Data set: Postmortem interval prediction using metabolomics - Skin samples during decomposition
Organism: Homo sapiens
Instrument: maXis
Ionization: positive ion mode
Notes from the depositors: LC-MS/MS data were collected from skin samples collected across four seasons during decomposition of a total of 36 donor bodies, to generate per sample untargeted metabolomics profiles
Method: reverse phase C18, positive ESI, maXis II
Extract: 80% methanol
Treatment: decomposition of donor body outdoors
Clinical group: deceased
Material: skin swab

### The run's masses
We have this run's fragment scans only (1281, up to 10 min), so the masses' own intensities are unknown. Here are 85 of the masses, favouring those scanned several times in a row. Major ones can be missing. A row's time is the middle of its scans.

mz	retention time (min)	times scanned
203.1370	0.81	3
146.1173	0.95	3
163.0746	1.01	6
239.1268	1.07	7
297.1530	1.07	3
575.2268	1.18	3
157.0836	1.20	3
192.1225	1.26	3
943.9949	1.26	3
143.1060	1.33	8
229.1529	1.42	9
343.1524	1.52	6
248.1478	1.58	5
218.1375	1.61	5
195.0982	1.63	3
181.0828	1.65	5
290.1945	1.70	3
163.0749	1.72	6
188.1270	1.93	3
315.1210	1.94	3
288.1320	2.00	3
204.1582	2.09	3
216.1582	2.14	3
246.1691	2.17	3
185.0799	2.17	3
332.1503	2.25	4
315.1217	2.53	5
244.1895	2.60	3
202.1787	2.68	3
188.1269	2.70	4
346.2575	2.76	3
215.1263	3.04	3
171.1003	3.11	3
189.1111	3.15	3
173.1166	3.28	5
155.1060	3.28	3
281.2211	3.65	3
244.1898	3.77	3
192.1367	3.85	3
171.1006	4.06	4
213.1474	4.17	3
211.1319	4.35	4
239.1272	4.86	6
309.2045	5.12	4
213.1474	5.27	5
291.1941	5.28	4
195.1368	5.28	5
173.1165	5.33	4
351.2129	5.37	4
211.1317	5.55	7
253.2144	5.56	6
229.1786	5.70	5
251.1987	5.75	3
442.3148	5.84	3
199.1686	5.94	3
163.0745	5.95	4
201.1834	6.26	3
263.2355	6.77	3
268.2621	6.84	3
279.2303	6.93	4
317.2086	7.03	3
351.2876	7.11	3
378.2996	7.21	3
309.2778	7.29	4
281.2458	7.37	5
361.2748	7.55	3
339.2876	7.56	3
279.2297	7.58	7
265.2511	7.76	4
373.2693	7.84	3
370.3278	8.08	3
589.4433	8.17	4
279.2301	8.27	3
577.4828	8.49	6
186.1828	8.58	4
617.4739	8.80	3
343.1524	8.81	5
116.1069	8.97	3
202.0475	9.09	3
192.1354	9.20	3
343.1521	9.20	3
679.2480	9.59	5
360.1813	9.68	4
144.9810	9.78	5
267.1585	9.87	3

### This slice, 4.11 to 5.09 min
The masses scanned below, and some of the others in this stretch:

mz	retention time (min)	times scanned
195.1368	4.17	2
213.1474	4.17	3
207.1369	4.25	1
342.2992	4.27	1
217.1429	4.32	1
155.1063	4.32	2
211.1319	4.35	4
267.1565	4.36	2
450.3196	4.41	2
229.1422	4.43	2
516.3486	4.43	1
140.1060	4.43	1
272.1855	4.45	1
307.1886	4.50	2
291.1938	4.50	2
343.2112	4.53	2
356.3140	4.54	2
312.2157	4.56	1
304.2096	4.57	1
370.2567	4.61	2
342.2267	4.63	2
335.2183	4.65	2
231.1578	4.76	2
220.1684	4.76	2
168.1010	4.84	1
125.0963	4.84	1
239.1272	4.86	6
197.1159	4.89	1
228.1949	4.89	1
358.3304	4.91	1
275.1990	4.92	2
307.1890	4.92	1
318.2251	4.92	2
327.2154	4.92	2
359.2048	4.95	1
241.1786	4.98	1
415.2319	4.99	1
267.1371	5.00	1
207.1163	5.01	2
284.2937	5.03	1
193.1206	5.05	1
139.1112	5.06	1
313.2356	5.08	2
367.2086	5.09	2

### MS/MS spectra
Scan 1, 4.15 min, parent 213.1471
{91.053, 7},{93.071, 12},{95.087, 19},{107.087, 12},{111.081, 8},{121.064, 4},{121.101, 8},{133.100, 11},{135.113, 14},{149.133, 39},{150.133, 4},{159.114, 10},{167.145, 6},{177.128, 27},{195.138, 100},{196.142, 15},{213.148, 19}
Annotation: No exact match. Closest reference: Loliolide, CC1(C)CC(O)CC2(C)OC(=O)C=C12 ([M+H]+ 197.1172), shifted by +16.0313 (+CH4). 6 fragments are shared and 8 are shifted. That gives C12H20O3 ([M+H]+). Treat the relationship as a lead only.
Peak assignments:
- 213.148: C12H21O3+ precursor
- 195.138: C12H19O2+ (H2O lost)
- 177.128: C12H17O+ (2 H2O lost)
- 149.133: C11H17+ (CH2O2 + H2O lost)
- 133.100: C10H13+
- 121.101: C9H13+ (C3H8O3 lost)
- 111.081: C7H11O+
- 107.087: C8H11+
- 95.087: C7H11+
- 93.071: C7H9+
- 91.053: C7H7+

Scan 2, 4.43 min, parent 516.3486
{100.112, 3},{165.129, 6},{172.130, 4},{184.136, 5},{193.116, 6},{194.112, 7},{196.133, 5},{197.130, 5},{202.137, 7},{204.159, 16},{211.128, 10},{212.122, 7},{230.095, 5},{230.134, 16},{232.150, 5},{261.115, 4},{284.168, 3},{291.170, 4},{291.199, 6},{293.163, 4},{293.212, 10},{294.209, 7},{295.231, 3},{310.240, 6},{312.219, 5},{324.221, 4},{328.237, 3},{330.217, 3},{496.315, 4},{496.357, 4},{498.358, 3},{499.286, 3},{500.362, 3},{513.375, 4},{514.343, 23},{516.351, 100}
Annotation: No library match. No confident formula. Fragments with one fitting formula: 100.112 C6H14N+.

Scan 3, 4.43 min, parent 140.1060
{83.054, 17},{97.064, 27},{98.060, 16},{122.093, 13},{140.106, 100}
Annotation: Likely formula C8H13NO ([M+H]+, ion C8H14NO+). (p = 0.86).
Peak assignments:
- 140.106: C8H14NO+ precursor
- 98.060: C5H8NO+ (C3H6 lost)
- 97.064: C6H9O+ (C2H5N lost)
Structure candidates for C8H13NO [M+H]+, most likely first:
- 5-ethyl-1-methyl-2,3-dihydropyridin-4-one, CCC1=CN(C)CCC1=O, p=0.29
- 1-methyl-1,2,5,6,7,8-hexahydropyrrolizin-3-one, CC1CC(=O)N2CCCC12, p=0.10
- C=C1CCN2CCC(O)C12, p=0.04
- something else, p=0.57

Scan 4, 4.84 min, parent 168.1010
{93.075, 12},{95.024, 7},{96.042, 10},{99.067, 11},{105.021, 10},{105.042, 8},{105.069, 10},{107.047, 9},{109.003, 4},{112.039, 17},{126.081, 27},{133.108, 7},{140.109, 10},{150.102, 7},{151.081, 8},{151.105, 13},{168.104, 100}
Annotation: Best ion formula, uncertain: C9H14NO2+.

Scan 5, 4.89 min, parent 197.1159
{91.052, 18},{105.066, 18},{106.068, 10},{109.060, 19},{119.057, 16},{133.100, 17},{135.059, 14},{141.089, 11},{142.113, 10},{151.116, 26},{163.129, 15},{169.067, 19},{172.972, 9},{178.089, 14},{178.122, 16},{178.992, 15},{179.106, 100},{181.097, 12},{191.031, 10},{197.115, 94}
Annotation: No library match. Formula candidates: C11H17O3+, score 0.52. Top candidate: [M+H]+ of C11H16O3. Under C11H17O3+: fragments: 179.106 C11H15O2+, 133.100 C10H13+. Losses from the precursor: H2O to 179.106, CH2O2 + H2O to 133.100.

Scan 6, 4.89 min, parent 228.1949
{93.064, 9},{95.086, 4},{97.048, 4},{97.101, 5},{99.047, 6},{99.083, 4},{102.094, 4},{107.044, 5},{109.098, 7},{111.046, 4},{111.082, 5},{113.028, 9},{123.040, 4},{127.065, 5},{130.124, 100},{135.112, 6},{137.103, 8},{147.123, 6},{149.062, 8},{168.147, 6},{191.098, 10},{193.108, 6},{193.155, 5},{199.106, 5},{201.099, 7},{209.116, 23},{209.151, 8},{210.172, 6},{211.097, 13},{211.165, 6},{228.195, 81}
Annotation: Likely formula C13H25NO2 ([M+H]+, ion C13H26NO2+). (p = 0.76).
Peak assignments:
- 228.195: C13H26NO2+ precursor
- 130.124: C7H16NO+ (C6H10O lost)
- 111.082: C7H11O+
- 111.046: C6H7O2+
- 97.101: C7H13+
- 95.086: C7H11+

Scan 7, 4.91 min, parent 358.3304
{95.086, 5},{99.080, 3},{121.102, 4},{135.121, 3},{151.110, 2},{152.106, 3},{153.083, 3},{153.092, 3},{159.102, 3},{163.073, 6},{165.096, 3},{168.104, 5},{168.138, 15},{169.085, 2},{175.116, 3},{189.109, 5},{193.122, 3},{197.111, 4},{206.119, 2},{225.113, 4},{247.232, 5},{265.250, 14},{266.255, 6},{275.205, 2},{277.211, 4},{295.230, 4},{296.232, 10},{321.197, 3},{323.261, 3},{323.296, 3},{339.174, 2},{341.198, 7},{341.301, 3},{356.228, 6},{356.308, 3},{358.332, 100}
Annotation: Best ion formula, uncertain: C21H44NO3+.

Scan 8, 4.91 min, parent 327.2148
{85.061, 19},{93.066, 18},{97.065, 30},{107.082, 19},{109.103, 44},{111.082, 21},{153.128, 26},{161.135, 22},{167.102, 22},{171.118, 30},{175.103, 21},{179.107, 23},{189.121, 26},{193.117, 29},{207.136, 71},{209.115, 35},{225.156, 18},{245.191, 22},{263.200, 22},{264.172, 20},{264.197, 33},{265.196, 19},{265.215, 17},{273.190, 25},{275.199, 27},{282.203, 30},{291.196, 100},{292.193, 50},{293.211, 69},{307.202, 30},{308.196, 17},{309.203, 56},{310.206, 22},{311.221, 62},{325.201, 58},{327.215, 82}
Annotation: Best ion formula, uncertain: C18H31O5+.

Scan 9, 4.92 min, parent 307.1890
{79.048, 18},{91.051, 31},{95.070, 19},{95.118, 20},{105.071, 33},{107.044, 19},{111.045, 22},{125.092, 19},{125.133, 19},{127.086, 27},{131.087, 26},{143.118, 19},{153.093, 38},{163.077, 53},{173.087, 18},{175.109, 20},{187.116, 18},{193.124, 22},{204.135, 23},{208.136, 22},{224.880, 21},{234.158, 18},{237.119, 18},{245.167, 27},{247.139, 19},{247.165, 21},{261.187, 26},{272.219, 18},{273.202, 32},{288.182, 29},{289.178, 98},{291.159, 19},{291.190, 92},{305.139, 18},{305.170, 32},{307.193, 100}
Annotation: Best ion formula, uncertain: C18H27O4+. Some main peaks are unassigned, so the spectrum may be mixed.

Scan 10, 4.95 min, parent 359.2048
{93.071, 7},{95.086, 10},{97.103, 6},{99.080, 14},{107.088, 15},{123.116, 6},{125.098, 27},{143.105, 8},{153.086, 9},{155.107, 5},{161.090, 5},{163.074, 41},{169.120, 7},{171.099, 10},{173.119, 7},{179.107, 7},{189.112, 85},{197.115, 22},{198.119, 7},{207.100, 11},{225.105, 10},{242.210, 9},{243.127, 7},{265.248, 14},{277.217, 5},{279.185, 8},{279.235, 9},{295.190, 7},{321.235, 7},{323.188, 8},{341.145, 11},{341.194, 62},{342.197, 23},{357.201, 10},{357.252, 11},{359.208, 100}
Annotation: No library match. No confident formula. Losses from the precursor: H2O to 341.194. Fragments with one fitting formula: 97.103 C7H13+, 95.086 C7H11+, 93.071 C7H9+.

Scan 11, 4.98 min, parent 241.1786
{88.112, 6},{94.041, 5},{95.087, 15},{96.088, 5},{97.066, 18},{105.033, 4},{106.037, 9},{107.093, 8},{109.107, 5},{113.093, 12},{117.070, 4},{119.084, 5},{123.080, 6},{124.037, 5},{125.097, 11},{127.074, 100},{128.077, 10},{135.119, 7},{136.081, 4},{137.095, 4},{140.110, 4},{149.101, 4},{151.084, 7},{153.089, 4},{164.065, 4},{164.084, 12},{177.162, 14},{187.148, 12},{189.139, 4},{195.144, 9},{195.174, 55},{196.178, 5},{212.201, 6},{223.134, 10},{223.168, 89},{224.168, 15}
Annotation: Composition C14H25O3+; not identified further. A better scan would help confirm this. (p = 0.90).
Peak assignments:
- 223.168: C14H23O2+ (H2O lost)
- 195.174: C13H23O+ (CH2O2 lost)
- 187.148: C14H19+ (3 H2O lost)
- 137.095: C9H13O+
- 125.097: C8H13O+
- 123.080: C8H11O+
- 119.084: C9H11+
- 117.070: C9H9+
- 105.033: C7H5O+
- 97.066: C6H9O+
- 95.087: C7H11+

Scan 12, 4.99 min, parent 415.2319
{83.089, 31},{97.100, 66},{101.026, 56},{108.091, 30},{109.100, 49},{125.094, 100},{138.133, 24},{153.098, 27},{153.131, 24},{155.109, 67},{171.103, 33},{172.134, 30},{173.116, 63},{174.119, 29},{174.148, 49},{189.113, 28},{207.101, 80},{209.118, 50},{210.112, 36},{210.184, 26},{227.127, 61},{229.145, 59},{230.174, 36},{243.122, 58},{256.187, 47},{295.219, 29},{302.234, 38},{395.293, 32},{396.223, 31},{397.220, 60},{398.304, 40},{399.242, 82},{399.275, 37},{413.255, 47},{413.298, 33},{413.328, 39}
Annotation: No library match. Formula candidates: C22H31N4O4+, score 0.35. Losses from the precursor: H2O to 397.220. Fragments with one fitting formula: 97.100 C7H13+.

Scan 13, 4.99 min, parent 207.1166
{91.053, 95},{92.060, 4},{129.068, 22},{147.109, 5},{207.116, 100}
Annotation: Composition C16H15+; not identified further. A better scan would help confirm this. (p = 0.97).
Peak assignments:
- 207.116: C16H15+ precursor
- 91.053: C7H7+

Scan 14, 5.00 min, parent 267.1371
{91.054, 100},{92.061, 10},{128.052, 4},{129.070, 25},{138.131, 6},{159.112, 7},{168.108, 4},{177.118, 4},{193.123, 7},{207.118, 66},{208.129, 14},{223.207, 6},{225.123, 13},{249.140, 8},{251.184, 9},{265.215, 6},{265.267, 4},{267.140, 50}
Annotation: Likely formula C18H18O2 ([M+H]+, ion C18H19O2+). (p = 0.74).
Peak assignments:
- 267.140: C18H19O2+ precursor
- 207.118: C16H15+ (C2H4O2 lost)
- 129.070: C10H9+
- 91.054: C7H7+

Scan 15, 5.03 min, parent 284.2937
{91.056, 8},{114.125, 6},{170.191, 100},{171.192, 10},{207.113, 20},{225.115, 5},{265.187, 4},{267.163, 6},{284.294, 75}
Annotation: Best ion formula, uncertain: C18H38NO+. (p = 0.78).
Peak assignments:
- 284.294: C18H38NO+ precursor
- 170.191: C11H24N+

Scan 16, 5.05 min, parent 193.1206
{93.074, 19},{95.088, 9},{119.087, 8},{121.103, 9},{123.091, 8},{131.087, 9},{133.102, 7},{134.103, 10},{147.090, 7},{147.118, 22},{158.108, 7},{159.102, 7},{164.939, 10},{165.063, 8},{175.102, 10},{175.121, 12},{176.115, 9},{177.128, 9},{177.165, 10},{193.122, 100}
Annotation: Best ion formula, uncertain: C12H17O2+. A better scan would help confirm this.

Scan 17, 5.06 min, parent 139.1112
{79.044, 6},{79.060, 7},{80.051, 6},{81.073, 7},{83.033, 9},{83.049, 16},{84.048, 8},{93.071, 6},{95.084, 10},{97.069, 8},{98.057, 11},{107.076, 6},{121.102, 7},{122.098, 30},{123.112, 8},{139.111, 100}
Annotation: Likely formula C9H14O ([M+H]+, ion C9H15O+).

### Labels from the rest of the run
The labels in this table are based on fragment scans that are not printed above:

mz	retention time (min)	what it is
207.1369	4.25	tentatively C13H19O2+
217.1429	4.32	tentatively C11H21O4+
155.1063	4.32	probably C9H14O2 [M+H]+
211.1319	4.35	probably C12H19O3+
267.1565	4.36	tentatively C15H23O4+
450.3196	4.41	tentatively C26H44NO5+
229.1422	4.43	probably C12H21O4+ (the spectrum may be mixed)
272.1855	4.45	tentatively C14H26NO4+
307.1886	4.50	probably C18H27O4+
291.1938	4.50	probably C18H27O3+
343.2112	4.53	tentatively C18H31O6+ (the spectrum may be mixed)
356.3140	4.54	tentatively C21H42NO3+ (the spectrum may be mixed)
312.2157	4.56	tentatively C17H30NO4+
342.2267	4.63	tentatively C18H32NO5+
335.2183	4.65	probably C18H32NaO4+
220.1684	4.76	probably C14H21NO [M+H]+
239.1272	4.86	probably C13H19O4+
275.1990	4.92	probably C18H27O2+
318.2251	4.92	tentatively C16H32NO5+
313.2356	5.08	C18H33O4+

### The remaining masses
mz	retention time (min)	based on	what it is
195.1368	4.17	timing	probably [M+H-H2O]+ of the molecule that gives 213.1474 (C12H20O3)
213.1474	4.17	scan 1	probably C12H20O3 [M+H]+
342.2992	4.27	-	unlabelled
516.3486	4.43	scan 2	unlabelled
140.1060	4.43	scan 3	probably C8H13NO [M+H]+
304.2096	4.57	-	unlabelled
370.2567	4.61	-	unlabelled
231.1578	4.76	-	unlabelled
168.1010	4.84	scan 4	tentatively C9H14NO2+
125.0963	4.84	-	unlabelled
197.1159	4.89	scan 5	unlabelled
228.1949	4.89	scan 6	probably C13H25NO2 [M+H]+
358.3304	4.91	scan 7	tentatively C21H44NO3+
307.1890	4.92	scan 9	tentatively C18H27O4+ (the spectrum may be mixed)
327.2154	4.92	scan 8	tentatively C18H31O5+
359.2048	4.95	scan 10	unlabelled
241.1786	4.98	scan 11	probably C14H25O3+
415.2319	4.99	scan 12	unlabelled
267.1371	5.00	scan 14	probably C18H18O2 [M+H]+
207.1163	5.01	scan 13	probably C16H15+
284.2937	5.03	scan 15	tentatively C18H38NO+
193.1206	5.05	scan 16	tentatively C12H17O2+
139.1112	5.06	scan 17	probably C9H14O [M+H]+
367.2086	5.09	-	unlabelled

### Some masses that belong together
- At 4.17 min, 2 masses probably come from one molecule, C12H20O3: 213.1474 [M+H]+ and 195.1368 [M+H-H2O]+.